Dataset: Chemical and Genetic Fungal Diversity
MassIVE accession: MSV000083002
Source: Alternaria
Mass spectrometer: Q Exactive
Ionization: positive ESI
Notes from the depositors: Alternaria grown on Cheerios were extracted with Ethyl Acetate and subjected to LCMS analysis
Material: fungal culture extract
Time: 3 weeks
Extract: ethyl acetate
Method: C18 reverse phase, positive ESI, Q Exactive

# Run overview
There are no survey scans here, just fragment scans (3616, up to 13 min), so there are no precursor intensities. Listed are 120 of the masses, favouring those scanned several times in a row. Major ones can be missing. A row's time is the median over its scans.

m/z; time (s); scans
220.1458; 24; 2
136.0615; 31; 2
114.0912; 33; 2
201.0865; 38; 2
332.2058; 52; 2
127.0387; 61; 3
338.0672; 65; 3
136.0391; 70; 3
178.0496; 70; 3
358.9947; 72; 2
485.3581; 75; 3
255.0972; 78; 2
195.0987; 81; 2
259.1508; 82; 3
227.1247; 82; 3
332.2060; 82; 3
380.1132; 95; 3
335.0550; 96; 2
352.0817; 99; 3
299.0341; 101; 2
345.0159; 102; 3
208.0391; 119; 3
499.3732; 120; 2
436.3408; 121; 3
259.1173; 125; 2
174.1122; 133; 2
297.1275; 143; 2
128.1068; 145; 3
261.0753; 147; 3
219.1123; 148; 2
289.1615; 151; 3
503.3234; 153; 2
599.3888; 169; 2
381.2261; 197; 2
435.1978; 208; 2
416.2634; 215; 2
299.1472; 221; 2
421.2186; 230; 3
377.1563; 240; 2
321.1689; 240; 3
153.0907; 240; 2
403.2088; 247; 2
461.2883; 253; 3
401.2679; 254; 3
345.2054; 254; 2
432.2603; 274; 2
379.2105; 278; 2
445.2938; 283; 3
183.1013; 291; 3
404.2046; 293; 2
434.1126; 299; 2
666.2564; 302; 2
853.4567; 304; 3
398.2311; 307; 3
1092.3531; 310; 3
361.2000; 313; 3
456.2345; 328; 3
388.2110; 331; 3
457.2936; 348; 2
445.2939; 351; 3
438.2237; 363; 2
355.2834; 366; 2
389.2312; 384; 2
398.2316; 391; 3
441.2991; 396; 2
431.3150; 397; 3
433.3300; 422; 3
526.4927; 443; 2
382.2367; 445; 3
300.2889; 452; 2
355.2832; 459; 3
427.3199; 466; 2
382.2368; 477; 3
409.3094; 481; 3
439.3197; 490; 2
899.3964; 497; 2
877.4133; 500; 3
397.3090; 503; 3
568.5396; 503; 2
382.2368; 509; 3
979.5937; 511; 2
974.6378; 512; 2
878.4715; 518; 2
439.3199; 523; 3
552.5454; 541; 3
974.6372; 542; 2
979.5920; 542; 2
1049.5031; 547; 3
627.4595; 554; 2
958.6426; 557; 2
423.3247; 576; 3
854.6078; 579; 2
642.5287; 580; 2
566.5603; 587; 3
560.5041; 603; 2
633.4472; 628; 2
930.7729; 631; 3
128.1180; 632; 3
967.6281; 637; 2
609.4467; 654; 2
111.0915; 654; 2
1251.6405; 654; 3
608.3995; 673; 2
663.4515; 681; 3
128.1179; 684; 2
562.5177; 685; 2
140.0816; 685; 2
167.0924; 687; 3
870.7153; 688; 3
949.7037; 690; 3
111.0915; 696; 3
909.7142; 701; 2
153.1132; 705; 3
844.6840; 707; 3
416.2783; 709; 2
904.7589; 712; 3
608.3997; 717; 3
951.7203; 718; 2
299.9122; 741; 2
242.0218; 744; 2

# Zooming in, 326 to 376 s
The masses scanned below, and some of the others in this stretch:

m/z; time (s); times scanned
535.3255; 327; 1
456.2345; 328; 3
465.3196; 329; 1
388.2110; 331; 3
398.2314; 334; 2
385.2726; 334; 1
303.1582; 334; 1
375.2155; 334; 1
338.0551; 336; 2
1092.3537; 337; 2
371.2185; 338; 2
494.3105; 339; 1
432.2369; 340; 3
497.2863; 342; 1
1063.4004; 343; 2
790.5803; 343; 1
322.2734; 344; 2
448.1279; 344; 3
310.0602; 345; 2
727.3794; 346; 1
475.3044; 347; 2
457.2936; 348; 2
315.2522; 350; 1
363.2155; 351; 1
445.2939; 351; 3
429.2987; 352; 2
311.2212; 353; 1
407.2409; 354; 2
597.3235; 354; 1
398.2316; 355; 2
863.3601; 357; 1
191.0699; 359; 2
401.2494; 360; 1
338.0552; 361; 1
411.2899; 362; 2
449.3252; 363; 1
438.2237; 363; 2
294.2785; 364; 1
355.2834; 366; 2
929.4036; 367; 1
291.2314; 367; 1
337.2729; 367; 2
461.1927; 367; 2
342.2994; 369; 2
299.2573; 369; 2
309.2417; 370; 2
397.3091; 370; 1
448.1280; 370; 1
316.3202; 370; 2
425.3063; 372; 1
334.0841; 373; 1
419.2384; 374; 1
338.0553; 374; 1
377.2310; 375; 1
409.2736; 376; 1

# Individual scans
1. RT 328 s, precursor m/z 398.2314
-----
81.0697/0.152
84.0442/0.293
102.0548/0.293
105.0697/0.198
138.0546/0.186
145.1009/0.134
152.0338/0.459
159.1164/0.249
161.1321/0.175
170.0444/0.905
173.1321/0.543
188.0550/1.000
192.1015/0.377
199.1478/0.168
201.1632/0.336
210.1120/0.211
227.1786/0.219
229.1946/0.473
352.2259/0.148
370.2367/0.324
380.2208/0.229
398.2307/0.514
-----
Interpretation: Likely formula C24H31NO4 ([M+H]+, ion C24H32NO4+). Estimated probability 0.91. Class: Pyrrolines.
Structure candidates for C24H31NO4 [M+H]+, most likely first: 0.15 Altercrasin E, CC=CC1C=C2C=CC3CC(C)CCC3C2(C)C(=O)C12C(=O)NC(C(C)O)C2=O; 0.10 CC=CC=CC1C=CC2CC(C)C=CC2C1(C)C(O)=C1C(=O)NC(C(C)O)C1=O (in silico); 0.75 none of these
Peak assignments: 81.0697 C6H9+; 84.0442 C4H6NO+; 102.0548 C4H8NO2+; 105.0697 C8H9+; 138.0546 C7H8NO2+; 145.1009 C11H13+; 152.0338 C7H6NO3+; 159.1164 C12H15+; 161.1321 C12H17+; 170.0444 C7H8NO4+; 173.1321 C13H17+; 192.1015 C11H14NO2+; 199.1478 C15H19+; 201.1632 C15H21+; 210.1120 C11H16NO3+; 227.1786 C17H23+; 229.1946 C17H25+; 352.2259 C23H30NO2+ (CH2O2 lost); 370.2367 C23H32NO3+ (CO lost); 380.2208 C24H30NO3+ (H2O lost); 398.2307 C24H32NO4+ (precursor)

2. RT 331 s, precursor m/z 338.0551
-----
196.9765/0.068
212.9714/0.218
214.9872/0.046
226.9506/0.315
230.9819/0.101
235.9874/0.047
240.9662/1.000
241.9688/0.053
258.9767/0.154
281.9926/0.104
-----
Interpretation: Reads as inorganic or metal-containing ion. Estimated probability 0.80.

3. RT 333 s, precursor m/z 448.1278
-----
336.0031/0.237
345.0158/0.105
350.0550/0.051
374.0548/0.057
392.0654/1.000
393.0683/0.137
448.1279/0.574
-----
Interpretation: Reads as metal adduct ion. Estimated probability 0.50.

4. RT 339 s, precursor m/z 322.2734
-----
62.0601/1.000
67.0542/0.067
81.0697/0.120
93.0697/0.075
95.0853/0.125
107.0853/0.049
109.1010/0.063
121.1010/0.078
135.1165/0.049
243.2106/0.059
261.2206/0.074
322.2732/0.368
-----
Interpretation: A weak lead: NAE 18:3, C20H35NO2, [M+H]+. Estimated probability 0.97.
Peak assignments: 62.0601 C2H8NO+; 67.0542 C5H7+; 81.0697 C6H9+; 93.0697 C7H9+; 95.0853 C7H11+; 107.0853 C8H11+; 109.1010 C8H13+; 135.1165 C10H15+; 243.2106 C18H27+; 261.2206 C18H29O+ (C2H7NO lost); 322.2732 C20H36NO2+ (precursor)

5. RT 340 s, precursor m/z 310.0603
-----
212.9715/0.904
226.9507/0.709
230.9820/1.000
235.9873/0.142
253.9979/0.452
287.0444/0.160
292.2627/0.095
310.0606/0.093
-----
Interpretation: Reads as inorganic or metal-containing ion. Estimated probability 0.80.

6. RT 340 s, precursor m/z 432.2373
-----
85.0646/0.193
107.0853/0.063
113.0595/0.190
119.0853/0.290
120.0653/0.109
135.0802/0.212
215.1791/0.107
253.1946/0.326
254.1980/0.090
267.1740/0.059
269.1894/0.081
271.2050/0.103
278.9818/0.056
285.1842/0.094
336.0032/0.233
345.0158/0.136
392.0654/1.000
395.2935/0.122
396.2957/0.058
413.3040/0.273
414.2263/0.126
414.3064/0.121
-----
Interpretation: Best ion formula, uncertain: C24H34NO6+. A better scan would help confirm this.

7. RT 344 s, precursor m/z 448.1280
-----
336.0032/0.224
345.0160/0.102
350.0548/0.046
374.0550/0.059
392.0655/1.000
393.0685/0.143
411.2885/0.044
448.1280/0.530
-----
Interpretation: Reads as metal adduct ion. Estimated probability 0.50.

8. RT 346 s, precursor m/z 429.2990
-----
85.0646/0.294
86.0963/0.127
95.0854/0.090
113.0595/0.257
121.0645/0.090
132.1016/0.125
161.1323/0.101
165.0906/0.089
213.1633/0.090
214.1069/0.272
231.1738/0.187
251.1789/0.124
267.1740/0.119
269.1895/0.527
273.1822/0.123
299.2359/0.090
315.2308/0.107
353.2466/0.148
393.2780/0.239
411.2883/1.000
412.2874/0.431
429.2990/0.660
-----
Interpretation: Precursor loses H2O to 411.2883, 2 H2O to 393.2780. Small ions: 161.1323 C12H17+, 132.1016 C6H14NO2+, 121.0645 C8H9O+, 113.0595 C6H9O2+, 95.0854 C7H11+, 86.0963 C5H12N+, 85.0646 C5H9O+.

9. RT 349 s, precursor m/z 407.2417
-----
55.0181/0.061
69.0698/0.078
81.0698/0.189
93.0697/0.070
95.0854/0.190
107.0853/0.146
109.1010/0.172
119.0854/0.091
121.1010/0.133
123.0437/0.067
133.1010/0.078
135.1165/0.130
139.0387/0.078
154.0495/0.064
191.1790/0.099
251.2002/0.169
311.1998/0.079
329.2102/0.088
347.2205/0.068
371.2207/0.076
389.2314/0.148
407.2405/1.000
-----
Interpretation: Likely formula C23H34O6 ([M+H]+, ion C23H35O6+). A better scan would help confirm this. Estimated probability 0.88.
Peak assignments: 55.0181 C3H3O+; 69.0698 C5H9+; 81.0698 C6H9+; 93.0697 C7H9+; 95.0854 C7H11+; 107.0853 C8H11+; 109.1010 C8H13+; 119.0854 C9H11+; 123.0437 C7H7O2+; 133.1010 C10H13+; 135.1165 C10H15+; 139.0387 C7H7O3+; 191.1790 C14H23+; 251.2002 C16H27O2+; 311.1998 C21H27O2+; 329.2102 C21H29O3+ (C2H6O3 lost); 347.2205 C21H31O4+ (C2H4O2 lost); 371.2207 C23H31O4+ (2 H2O lost); 389.2314 C23H33O5+ (H2O lost); 407.2405 C23H35O6+ (precursor)

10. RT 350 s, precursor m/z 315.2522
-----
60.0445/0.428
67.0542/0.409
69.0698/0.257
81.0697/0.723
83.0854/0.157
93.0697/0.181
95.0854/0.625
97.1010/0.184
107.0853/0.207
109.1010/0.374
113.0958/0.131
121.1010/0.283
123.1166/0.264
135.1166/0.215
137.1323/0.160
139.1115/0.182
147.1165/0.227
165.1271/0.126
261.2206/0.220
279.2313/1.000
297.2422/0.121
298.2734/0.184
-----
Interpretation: Likely formula C18H34O4 ([M+H]+, ion C18H35O4+). Estimated probability 0.90. Class: Fatty Acyls.
Peak assignments: 67.0542 C5H7+; 69.0698 C5H9+; 81.0697 C6H9+; 83.0854 C6H11+; 93.0697 C7H9+; 95.0854 C7H11+; 97.1010 C7H13+; 107.0853 C8H11+; 109.1010 C8H13+; 113.0958 C7H13O+; 123.1166 C9H15+; 135.1166 C10H15+; 137.1323 C10H17+; 139.1115 C9H15O+; 147.1165 C11H15+; 165.1271 C11H17O+; 261.2206 C18H29O+ (3 H2O lost); 279.2313 C18H31O2+ (2 H2O lost); 297.2422 C18H33O3+ (H2O lost)

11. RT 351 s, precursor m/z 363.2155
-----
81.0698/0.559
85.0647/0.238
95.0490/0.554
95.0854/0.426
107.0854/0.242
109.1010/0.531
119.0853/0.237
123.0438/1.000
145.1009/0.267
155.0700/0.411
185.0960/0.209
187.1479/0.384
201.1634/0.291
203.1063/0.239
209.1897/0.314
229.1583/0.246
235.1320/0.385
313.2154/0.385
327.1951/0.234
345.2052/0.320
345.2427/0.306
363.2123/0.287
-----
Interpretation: Likely formula C21H30O5 ([M+H]+, ion C21H31O5+). A better scan would help confirm this. Estimated probability 0.79.
Structure candidates for C21H30O5 [M+H]+, most likely first: 0.06 Tricycloalternarene K, CC(CCCC(C)C1=CCC2(C)OC3=C(CC12)C(=O)CCC3O)C(=O)O; 0.03 CC(CCCC(C)C1=CCC2(C)OC3=C(CC12)C(=O)C(O)CC3)C(=O)O; 0.03 CC(C=O)=CCCC(C)C1=CCC(C)(O)C1CC1=C(O)CCC(O)C1=O; 0.88 none of these
Peak assignments: 81.0698 C6H9+; 85.0647 C5H9O+; 95.0490 C6H7O+; 95.0854 C7H11+; 107.0854 C8H11+; 109.1010 C8H13+; 119.0853 C9H11+; 123.0438 C7H7O2+; 145.1009 C11H13+; 155.0700 C8H11O3+; 185.0960 C13H13O+; 187.1479 C14H19+; 201.1634 C15H21+; 203.1063 C13H15O2+; 209.1897 C14H25O+; 229.1583 C16H21O+; 235.1320 C14H19O3+; 327.1951 C21H27O3+ (2 H2O lost); 345.2052 C21H29O4+ (H2O lost); 363.2123 C21H31O5+ (precursor)

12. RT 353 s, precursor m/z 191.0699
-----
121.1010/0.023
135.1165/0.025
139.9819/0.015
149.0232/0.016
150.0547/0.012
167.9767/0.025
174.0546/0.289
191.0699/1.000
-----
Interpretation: Likely calcium adduct ion: CaC5H15N2O3+. Estimated probability 0.57.

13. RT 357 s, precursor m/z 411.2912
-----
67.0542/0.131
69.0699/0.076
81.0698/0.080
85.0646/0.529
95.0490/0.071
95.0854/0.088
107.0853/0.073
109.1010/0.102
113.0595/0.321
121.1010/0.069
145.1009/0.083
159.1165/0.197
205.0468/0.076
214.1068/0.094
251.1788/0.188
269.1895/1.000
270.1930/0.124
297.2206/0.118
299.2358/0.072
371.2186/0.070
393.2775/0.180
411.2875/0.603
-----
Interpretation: Small ions: 159.1165 C12H15+, 145.1009 C11H13+, 113.0595 C6H9O2+, 109.1010 C8H13+, 107.0853 C8H11+, 95.0854 C7H11+, 95.0490 C6H7O+, 85.0646 C5H9O+, 81.0698 C6H9+, 69.0699 C5H9+, 67.0542 C5H7+.

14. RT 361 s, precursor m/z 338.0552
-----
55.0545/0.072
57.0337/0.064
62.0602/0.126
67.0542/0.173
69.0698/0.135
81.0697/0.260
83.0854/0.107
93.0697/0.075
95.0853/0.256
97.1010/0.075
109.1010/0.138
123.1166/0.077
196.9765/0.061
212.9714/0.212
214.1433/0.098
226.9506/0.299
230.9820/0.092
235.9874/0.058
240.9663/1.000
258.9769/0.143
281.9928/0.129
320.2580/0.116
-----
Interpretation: Reads as inorganic or metal-containing ion. A better scan would help confirm this. Estimated probability 0.78.

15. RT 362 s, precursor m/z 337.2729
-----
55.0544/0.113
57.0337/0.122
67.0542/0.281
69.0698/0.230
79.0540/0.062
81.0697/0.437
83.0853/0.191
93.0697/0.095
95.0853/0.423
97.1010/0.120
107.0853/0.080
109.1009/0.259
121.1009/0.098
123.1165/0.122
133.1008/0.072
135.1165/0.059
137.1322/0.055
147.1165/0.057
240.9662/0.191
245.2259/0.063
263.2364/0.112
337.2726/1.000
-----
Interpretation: A weak lead: MG 18:2, C21H38O4, [M+H-H2O]+. Estimated probability 0.70.
Peak assignments: 55.0544 C4H7+; 57.0337 C3H5O+; 67.0542 C5H7+; 69.0698 C5H9+; 79.0540 C6H7+; 81.0697 C6H9+; 83.0853 C6H11+; 93.0697 C7H9+; 95.0853 C7H11+; 97.1010 C7H13+; 107.0853 C8H11+; 109.1009 C8H13+; 123.1165 C9H15+; 133.1008 C10H13+; 135.1165 C10H15+; 137.1322 C10H17+; 147.1165 C11H15+; 245.2259 C18H29+ (C3H8O3 lost); 263.2364 C18H31O+ (C3H6O2 lost); 337.2726 C21H37O3+ (precursor)

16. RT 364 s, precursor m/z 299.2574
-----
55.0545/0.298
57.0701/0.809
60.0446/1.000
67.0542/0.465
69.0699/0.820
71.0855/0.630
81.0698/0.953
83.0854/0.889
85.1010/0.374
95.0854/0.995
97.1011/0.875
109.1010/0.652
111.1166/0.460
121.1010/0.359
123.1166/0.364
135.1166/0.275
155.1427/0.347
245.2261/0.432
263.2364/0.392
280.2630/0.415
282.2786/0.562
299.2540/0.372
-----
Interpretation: Likely formula C18H34O3 ([M+H]+, ion C18H35O3+). Estimated probability 0.77.
Structure candidates for C18H34O3 [M+H]+, most likely first: 0.30 FA 18:1+1O, CCCCCCCCC1OC1CCCCCCCC(=O)O; 0.05 10-Oxooctadecanoic acid, CCCCCCCCC(=O)CCCCCCCCC(=O)O; 0.04 12-Oxooctadecanoic acid, CCCCCCC(=O)CCCCCCCCCCC(=O)O; 0.61 none of these
Peak assignments: 55.0545 C4H7+; 57.0701 C4H9+; 67.0542 C5H7+; 69.0699 C5H9+; 71.0855 C5H11+; 81.0698 C6H9+; 83.0854 C6H11+; 85.1010 C6H13+; 95.0854 C7H11+; 97.1011 C7H13+; 109.1010 C8H13+; 111.1166 C8H15+; 123.1166 C9H15+; 135.1166 C10H15+; 155.1427 C10H19O+; 245.2261 C18H29+ (3 H2O lost); 263.2364 C18H31O+ (2 H2O lost); 299.2540 C18H35O3+ (precursor)

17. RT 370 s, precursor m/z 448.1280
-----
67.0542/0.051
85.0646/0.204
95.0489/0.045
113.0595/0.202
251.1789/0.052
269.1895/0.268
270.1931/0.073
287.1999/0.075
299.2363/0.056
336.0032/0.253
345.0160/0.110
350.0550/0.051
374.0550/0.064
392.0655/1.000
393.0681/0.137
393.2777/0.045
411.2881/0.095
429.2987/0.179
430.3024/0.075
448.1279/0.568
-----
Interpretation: Reads as metal adduct ion. Estimated probability 0.50.

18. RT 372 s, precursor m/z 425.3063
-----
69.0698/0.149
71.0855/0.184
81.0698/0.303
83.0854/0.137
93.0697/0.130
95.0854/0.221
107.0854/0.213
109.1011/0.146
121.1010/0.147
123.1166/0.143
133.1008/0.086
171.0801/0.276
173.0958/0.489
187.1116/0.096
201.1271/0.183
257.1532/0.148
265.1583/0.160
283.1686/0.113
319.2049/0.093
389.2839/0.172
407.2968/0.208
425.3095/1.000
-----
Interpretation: Precursor loses H2O to 407.2968. Small ions: 133.1008 C10H13+, 123.1166 C9H15+, 109.1011 C8H13+, 107.0854 C8H11+, 95.0854 C7H11+, 93.0697 C7H9+, 83.0854 C6H11+, 81.0698 C6H9+, 71.0855 C5H11+, 69.0698 C5H9+.

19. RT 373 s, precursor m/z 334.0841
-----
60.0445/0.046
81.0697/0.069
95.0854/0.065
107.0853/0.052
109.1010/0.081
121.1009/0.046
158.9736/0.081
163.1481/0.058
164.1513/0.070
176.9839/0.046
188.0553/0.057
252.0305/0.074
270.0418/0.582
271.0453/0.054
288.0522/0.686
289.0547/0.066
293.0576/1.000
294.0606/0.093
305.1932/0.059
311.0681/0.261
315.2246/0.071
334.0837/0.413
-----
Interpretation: Small ions: 109.1010 C8H13+, 107.0853 C8H11+, 95.0854 C7H11+, 81.0697 C6H9+.

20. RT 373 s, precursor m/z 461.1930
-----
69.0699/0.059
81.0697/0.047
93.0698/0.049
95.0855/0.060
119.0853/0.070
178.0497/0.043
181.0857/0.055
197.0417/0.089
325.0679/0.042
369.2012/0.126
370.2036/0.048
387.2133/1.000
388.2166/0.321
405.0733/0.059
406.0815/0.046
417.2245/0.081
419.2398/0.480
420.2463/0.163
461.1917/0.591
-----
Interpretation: Best ion formula, uncertain: C26H30NaO6+. A better scan would help confirm this. Some main peaks are unassigned, so the spectrum may be mixed.

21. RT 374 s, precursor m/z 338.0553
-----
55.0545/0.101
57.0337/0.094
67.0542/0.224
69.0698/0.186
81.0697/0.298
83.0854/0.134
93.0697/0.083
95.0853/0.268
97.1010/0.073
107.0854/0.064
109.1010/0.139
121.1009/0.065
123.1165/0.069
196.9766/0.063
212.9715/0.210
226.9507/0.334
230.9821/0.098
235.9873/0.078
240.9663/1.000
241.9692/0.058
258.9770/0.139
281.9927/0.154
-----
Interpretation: Reads as inorganic or metal-containing ion. A better scan would help confirm this. Estimated probability 0.78.

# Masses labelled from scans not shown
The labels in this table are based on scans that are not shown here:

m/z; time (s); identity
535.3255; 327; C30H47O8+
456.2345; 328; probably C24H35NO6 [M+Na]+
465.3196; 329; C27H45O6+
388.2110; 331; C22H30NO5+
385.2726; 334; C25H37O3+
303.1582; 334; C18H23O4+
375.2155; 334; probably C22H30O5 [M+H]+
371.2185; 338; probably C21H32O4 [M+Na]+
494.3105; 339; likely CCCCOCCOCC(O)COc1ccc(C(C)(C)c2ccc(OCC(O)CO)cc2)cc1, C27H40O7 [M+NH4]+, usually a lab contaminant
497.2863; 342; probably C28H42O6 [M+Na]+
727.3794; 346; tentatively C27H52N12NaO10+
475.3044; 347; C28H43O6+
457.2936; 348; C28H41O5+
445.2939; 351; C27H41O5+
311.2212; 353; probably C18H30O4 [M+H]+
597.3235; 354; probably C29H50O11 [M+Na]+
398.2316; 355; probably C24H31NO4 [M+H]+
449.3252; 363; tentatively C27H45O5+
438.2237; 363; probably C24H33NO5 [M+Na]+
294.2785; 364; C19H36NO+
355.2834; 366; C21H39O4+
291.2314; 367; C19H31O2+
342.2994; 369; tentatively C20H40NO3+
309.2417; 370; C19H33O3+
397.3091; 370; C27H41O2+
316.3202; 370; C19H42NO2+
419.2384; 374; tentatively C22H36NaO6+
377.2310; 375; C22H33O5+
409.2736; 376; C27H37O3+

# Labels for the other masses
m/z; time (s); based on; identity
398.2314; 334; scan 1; probably C24H31NO4 [M+H]+
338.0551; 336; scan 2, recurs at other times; probably an inorganic or metal-containing ion (perhaps background, or a peak's tail)
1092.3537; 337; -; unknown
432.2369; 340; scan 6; tentatively C24H34NO6+
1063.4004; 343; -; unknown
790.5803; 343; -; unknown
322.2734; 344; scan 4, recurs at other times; tentatively NAE 18:3, C20H35NO2 [M+H]+ (perhaps background, or a peak's tail)
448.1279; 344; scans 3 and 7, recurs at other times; probably a metal adduct ion (perhaps background, or a peak's tail)
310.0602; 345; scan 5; probably an inorganic or metal-containing ion
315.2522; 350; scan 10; probably C18H34O4 [M+H]+
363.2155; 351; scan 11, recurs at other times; probably C21H30O5 [M+H]+ (perhaps background, or a peak's tail)
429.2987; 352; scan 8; unknown
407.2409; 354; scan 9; probably C23H34O6 [M+H]+
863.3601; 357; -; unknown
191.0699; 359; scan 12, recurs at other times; probably a calcium adduct ion (perhaps background, or a peak's tail)
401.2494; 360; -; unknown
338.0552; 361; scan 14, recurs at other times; probably an inorganic or metal-containing ion (perhaps background, or a peak's tail)
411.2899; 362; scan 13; unknown
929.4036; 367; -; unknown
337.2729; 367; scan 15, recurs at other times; tentatively MG 18:2, C21H38O4 [M+H-H2O]+ (perhaps background, or a peak's tail)
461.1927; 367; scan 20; tentatively C26H30NaO6+ (the spectrum may be mixed)
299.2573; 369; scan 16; probably C18H34O3 [M+H]+
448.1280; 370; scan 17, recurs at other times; probably a metal adduct ion (perhaps background, or a peak's tail)
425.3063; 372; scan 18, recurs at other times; unknown (perhaps background, or a peak's tail)
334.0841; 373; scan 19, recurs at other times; unknown (perhaps background, or a peak's tail)
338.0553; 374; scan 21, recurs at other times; probably an inorganic or metal-containing ion (perhaps background, or a peak's tail)